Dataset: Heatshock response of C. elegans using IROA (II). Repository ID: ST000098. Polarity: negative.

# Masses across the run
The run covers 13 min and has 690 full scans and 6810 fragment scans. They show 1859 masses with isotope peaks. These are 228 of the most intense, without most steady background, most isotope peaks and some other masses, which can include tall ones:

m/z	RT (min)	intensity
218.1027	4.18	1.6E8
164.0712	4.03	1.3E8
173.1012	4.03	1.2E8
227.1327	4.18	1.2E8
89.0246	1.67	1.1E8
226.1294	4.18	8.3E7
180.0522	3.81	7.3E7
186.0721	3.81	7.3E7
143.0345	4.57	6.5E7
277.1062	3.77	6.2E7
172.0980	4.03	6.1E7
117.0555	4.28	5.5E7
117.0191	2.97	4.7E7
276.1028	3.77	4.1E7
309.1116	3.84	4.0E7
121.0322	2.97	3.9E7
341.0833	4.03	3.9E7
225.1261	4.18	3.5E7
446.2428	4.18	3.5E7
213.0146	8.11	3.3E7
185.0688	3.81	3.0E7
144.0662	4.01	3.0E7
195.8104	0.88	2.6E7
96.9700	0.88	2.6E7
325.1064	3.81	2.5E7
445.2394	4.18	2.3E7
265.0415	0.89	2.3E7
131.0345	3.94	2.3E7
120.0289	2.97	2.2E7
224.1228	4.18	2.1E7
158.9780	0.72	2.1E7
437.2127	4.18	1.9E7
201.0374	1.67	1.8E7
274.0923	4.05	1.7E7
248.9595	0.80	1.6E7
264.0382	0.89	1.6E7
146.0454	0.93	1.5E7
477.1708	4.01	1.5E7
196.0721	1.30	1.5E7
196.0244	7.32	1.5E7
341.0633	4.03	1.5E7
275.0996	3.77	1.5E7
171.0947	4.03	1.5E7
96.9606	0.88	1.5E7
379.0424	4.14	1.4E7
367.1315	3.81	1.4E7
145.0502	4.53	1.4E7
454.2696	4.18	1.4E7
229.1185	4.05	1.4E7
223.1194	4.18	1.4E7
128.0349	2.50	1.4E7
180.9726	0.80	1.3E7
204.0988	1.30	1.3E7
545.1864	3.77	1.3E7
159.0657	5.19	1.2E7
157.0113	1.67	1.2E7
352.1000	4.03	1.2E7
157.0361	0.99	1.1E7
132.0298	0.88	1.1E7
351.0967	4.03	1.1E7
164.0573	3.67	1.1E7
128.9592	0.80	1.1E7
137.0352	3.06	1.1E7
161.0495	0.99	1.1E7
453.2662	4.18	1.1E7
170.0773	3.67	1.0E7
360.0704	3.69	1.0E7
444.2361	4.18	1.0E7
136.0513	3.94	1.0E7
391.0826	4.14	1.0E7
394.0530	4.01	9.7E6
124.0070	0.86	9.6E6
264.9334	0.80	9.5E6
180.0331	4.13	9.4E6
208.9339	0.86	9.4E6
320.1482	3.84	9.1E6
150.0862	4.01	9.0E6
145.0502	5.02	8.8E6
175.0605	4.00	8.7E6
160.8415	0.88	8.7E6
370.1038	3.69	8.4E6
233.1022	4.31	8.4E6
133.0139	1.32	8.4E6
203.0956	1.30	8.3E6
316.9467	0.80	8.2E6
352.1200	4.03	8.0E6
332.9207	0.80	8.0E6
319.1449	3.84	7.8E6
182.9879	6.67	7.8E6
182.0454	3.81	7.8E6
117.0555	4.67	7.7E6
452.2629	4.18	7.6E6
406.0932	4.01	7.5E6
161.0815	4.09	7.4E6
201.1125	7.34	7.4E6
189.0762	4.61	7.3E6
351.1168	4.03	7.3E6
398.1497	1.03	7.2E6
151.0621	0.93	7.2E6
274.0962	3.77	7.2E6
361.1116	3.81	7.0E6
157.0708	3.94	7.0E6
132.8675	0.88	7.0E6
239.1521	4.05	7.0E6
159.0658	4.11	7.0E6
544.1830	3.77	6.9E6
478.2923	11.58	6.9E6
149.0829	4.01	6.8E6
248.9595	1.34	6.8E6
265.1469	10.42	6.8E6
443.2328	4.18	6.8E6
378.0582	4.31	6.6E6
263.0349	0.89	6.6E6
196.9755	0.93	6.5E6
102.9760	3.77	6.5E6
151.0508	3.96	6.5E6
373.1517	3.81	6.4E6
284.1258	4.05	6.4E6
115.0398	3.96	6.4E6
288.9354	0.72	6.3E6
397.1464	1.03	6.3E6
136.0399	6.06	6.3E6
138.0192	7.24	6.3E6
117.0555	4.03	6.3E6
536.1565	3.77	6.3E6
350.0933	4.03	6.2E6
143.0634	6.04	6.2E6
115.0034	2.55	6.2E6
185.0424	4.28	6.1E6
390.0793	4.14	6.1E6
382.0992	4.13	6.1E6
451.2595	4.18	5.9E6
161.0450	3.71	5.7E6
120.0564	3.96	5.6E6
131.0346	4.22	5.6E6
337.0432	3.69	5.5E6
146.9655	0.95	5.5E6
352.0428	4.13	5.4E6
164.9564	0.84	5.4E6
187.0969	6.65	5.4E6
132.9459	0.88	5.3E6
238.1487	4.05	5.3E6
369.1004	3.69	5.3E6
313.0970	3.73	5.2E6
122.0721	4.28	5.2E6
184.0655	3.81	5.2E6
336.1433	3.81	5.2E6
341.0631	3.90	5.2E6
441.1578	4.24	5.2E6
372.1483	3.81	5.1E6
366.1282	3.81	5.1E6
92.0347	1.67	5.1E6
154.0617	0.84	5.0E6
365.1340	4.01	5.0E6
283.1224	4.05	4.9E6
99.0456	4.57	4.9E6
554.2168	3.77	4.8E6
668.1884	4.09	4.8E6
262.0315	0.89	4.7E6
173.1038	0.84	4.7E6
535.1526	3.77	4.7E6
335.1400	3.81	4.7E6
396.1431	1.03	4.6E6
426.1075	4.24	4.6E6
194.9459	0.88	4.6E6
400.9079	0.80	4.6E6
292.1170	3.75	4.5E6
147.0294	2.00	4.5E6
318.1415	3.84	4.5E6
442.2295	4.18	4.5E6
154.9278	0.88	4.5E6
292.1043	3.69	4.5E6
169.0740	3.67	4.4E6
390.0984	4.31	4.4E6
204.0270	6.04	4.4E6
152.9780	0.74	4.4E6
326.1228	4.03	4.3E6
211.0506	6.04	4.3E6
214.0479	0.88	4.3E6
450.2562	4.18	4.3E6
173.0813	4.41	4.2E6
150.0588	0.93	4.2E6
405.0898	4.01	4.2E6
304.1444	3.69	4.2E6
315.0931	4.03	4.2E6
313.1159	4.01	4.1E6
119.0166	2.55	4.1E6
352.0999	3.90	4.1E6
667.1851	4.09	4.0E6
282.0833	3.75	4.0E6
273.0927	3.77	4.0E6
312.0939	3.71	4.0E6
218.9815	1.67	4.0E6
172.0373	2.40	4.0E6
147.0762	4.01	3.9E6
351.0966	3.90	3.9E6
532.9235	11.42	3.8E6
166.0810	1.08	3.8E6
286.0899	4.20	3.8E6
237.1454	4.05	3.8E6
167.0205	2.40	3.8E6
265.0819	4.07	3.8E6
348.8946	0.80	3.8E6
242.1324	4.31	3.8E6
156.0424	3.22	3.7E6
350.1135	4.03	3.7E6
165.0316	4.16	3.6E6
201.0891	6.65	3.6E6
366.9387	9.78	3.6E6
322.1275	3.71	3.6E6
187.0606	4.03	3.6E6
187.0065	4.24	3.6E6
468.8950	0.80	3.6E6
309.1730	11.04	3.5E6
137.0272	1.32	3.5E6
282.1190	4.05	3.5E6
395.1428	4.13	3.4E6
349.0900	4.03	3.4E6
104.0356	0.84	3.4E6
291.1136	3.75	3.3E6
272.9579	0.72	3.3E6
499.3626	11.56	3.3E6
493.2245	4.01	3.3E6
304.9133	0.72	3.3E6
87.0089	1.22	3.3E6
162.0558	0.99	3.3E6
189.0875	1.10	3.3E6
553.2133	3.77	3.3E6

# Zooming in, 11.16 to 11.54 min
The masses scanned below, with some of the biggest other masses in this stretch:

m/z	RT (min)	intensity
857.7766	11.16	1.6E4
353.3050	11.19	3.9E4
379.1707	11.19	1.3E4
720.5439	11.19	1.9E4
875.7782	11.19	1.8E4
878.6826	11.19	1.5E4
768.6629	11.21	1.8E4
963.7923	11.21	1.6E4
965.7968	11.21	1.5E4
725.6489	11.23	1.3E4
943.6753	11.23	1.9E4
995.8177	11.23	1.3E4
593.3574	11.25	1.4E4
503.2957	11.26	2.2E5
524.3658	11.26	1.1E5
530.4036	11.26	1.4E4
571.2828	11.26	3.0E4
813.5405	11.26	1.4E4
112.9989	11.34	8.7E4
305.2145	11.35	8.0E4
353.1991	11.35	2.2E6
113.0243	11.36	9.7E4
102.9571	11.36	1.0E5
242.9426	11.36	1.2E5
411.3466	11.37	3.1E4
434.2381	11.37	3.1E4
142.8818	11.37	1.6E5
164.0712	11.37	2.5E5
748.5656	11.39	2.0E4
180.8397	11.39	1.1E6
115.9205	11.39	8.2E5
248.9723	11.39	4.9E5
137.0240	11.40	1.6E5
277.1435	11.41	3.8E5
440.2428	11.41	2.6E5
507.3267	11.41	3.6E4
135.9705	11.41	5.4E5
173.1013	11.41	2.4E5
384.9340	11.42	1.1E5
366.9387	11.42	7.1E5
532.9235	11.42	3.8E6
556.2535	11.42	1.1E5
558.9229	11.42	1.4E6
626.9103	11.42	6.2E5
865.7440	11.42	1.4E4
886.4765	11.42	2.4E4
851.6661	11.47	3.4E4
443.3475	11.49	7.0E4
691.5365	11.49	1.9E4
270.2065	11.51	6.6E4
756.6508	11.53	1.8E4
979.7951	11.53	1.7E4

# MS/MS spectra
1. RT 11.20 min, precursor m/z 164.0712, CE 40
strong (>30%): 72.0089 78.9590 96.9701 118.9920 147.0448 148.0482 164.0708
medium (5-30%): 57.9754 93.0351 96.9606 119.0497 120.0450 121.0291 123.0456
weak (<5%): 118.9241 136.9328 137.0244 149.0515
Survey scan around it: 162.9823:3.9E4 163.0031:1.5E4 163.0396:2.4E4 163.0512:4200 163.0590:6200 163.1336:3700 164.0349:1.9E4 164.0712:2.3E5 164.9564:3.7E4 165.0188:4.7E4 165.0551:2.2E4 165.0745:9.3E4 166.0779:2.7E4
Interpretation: Mass differences fit NH3 to 147.0448, CH3NO to 119.0497. Formula: undetermined. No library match.

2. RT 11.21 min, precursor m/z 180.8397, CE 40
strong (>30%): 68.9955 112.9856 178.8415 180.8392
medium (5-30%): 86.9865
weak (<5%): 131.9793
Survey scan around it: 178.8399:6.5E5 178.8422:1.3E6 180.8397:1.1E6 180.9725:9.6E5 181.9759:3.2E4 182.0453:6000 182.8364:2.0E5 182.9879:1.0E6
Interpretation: Likely inorganic or metal-containing ion. Estimated probability 0.80.

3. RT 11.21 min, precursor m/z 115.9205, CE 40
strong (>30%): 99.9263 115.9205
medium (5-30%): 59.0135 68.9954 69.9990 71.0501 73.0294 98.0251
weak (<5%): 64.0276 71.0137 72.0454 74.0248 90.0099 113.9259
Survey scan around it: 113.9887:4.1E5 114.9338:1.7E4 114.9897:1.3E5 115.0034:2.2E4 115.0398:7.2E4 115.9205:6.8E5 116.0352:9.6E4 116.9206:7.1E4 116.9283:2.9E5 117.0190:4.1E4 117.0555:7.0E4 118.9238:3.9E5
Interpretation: Formula: undetermined. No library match.

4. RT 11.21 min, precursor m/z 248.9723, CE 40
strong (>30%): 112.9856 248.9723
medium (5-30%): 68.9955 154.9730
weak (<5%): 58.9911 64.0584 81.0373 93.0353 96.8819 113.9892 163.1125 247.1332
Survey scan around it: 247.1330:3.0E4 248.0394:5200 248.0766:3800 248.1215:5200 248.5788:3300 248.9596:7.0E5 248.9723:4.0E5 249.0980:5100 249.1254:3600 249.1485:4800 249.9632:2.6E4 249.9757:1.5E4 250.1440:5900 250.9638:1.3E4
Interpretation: Likely inorganic or metal-containing ion. This scan alone may not settle the call. Estimated probability 0.78. The spectrum may be mixed.

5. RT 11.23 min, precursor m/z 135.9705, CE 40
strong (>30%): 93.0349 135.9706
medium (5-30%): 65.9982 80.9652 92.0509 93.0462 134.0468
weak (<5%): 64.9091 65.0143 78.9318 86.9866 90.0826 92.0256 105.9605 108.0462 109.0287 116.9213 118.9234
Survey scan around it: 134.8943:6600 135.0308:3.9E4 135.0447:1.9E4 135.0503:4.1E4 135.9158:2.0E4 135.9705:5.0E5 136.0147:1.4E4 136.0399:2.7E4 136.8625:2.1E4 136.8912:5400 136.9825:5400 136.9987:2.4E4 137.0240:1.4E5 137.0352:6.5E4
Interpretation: Likely formula C2H3NO4S ([M-H]-, ion C2H2NO4S-).

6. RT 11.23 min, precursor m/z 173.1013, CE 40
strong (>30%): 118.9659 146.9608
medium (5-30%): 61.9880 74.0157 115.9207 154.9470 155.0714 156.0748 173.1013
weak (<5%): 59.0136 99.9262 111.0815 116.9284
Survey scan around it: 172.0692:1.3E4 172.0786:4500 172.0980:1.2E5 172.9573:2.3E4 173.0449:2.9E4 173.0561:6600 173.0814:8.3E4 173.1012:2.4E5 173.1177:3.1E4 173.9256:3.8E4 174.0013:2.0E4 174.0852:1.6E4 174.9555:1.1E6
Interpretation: Likely inorganic or metal-containing ion. Estimated probability 0.80.

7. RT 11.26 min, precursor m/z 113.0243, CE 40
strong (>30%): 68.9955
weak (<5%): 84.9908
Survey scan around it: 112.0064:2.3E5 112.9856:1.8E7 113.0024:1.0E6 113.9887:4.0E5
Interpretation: Likely formula C5H6O3 ([M-H]-, ion C5H5O3-). Much of the strong signal is not assigned to this ion. The spectrum may be mixed.

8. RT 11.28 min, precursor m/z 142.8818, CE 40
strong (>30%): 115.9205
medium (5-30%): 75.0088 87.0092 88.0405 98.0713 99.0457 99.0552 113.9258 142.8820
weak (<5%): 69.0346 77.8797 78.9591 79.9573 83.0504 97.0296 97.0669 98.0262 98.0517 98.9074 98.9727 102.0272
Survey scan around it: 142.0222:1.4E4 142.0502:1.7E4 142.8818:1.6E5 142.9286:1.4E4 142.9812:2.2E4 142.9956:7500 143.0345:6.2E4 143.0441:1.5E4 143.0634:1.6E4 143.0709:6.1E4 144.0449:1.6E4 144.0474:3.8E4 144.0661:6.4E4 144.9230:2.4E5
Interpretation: Formula: undetermined. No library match. The spectrum may be mixed.

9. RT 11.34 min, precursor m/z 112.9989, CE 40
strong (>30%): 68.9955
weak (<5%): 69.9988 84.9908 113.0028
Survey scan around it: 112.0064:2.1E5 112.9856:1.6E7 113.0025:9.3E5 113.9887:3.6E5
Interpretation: Likely formula C3H2N2O3 ([M-H]-, ion C3HN2O3-). Much of the strong signal is not assigned to this ion. The spectrum may be mixed.

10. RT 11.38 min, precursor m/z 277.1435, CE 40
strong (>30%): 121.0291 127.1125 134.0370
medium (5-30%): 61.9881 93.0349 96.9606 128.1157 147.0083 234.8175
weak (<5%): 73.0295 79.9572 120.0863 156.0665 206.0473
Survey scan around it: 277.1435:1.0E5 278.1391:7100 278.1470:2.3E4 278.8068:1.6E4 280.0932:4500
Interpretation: Composition C16H21O4-; not identified further. Estimated probability 1.00. Likely class: Benzene and substituted derivatives.
Peaks: m/z 73.0295 C3H5O2- | m/z 93.0349 C6H5O- | m/z 121.0291 C7H5O2- | m/z 127.1125 C8H15O- | m/z 134.0370 C8H6O2-•

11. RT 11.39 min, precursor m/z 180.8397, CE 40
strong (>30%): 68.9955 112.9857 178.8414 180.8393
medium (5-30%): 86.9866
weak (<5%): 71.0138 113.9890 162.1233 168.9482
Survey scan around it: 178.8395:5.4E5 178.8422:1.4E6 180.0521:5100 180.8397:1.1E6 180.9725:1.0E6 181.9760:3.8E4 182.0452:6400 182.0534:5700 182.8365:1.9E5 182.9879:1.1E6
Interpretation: Likely inorganic or metal-containing ion. Estimated probability 0.80.

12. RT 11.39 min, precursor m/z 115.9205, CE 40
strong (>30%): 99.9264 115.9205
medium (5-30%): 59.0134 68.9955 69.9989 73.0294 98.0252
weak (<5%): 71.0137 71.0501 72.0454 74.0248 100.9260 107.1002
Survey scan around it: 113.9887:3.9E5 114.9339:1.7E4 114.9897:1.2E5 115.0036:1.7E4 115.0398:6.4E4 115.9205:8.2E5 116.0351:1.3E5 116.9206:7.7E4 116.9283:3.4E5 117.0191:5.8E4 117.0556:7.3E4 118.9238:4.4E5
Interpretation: Formula: undetermined. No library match.

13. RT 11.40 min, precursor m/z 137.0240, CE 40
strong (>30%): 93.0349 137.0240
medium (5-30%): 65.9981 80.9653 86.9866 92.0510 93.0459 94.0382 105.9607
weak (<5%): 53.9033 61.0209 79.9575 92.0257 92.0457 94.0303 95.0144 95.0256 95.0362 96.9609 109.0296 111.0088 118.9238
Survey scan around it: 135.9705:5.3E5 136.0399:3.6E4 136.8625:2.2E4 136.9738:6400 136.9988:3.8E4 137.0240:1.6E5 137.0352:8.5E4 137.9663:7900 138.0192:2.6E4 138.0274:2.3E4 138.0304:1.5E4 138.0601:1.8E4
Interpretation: Likely formula C7H6O3 ([M-H]-, ion C7H5O3-). Estimated probability 0.98. Likely class: Benzene and substituted derivatives.
Structure candidates for C7H6O3 [M-H]-, most likely first: 29% Salicylic acid, O=C(O)c1ccccc1O | 24% 3-hydroxybenzoic acid, O=C(O)c1cccc(O)c1 | 20% 4-Hydroxybenzoic acid, O=C(O)c1ccc(O)cc1 | 3% 2-cyclopenta-2,4-dien-1-ylidene-2-hydroxyacetic acid, O=C(O)C(O)=C1C=CC=C1 | 24% other
Peaks: m/z 93.0349 C6H5O- | m/z 111.0088 C5H3O3- | m/z 137.0240 C7H5O3- precursor

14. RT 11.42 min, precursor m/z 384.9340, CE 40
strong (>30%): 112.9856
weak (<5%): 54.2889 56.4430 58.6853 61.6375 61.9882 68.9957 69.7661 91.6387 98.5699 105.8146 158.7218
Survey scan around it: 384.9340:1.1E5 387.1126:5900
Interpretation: Likely inorganic or metal-containing ion. This scan alone may not settle the call. Estimated probability 0.78.

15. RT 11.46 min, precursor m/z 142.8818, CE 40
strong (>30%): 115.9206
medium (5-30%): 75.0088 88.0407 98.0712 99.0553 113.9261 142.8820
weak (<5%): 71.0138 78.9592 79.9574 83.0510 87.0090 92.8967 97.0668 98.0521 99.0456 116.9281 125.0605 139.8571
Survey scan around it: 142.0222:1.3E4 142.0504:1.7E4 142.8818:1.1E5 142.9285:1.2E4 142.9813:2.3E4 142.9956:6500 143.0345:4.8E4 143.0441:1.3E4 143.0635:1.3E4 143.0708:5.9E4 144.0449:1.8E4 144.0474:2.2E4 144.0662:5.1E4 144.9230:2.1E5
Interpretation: Formula: undetermined. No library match. The spectrum may be mixed.

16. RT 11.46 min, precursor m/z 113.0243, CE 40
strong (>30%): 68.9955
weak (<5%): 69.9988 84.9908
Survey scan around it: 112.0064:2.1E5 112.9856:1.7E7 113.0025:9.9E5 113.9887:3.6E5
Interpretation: Ion formula probably C5H5O3-. Much of the strong signal is not assigned to this ion. The spectrum may be mixed.

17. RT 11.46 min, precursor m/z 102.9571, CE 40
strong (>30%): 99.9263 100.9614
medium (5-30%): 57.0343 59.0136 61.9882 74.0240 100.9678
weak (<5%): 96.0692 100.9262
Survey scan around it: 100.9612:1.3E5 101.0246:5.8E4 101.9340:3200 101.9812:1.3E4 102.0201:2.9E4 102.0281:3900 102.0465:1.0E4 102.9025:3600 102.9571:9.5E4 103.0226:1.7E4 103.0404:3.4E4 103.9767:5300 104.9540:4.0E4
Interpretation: Formula: undetermined. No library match.

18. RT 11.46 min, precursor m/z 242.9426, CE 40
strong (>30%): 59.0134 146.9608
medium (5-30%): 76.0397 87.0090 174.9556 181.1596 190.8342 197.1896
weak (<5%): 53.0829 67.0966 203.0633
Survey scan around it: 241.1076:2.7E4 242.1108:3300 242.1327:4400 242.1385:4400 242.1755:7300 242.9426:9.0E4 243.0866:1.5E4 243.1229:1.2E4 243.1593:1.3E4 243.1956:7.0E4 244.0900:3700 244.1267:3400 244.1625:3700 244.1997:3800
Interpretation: Formula: undetermined. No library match. The spectrum may be mixed.

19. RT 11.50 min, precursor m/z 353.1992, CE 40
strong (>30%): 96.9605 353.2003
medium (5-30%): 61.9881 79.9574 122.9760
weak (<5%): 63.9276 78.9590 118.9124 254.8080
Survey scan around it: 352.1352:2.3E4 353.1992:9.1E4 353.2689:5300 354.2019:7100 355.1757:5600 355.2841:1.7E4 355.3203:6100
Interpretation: Ion formula probably C16H33O6S-. Estimated probability 0.77.
Peaks: m/z 96.9605 HO4S- | m/z 122.9760 C2H3O4S- | m/z 353.2003 C16H33O6S- precursor

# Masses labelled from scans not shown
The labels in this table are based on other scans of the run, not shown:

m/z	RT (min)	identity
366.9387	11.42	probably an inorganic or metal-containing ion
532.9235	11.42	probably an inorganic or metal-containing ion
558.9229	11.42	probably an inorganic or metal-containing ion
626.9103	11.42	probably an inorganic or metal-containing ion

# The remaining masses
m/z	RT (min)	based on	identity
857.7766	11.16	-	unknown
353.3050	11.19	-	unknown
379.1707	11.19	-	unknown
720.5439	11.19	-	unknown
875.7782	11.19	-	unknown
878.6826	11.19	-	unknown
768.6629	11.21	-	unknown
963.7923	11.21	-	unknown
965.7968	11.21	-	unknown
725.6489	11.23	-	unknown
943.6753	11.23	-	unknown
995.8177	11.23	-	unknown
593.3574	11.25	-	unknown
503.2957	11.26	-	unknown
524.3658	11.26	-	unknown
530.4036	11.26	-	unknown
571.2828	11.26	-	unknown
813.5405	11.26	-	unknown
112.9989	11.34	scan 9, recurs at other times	probably C3H2N2O3 [M-H]- (the spectrum may be mixed) (perhaps background, or a peak's tail)
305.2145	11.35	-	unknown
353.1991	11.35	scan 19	tentatively C16H33O6S-
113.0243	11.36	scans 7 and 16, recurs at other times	probably C5H6O3 [M-H]- (the spectrum may be mixed) (perhaps background, or a peak's tail)
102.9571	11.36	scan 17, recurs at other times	unknown (perhaps background, or a peak's tail)
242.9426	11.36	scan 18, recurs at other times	unknown (perhaps background, or a peak's tail)
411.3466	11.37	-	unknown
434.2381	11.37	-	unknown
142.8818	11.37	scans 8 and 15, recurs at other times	unknown (perhaps background, or a peak's tail)
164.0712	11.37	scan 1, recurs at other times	unknown (perhaps background, or a peak's tail)
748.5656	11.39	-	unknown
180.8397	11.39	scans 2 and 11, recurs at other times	probably an inorganic or metal-containing ion (perhaps background, or a peak's tail)
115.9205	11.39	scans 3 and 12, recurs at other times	unknown (perhaps background, or a peak's tail)
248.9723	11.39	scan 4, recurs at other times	probably an inorganic or metal-containing ion (perhaps background, or a peak's tail)
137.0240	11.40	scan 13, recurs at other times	probably C7H6O3 [M-H]- (perhaps background, or a peak's tail)
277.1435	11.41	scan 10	C16H21O4-
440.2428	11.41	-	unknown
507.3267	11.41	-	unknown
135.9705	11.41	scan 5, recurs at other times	probably C2H3NO4S [M-H]- (perhaps background, or a peak's tail)
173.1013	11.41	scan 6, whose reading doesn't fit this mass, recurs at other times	unknown (perhaps background, or a peak's tail)
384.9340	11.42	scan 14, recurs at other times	probably an inorganic or metal-containing ion (perhaps background, or a peak's tail)
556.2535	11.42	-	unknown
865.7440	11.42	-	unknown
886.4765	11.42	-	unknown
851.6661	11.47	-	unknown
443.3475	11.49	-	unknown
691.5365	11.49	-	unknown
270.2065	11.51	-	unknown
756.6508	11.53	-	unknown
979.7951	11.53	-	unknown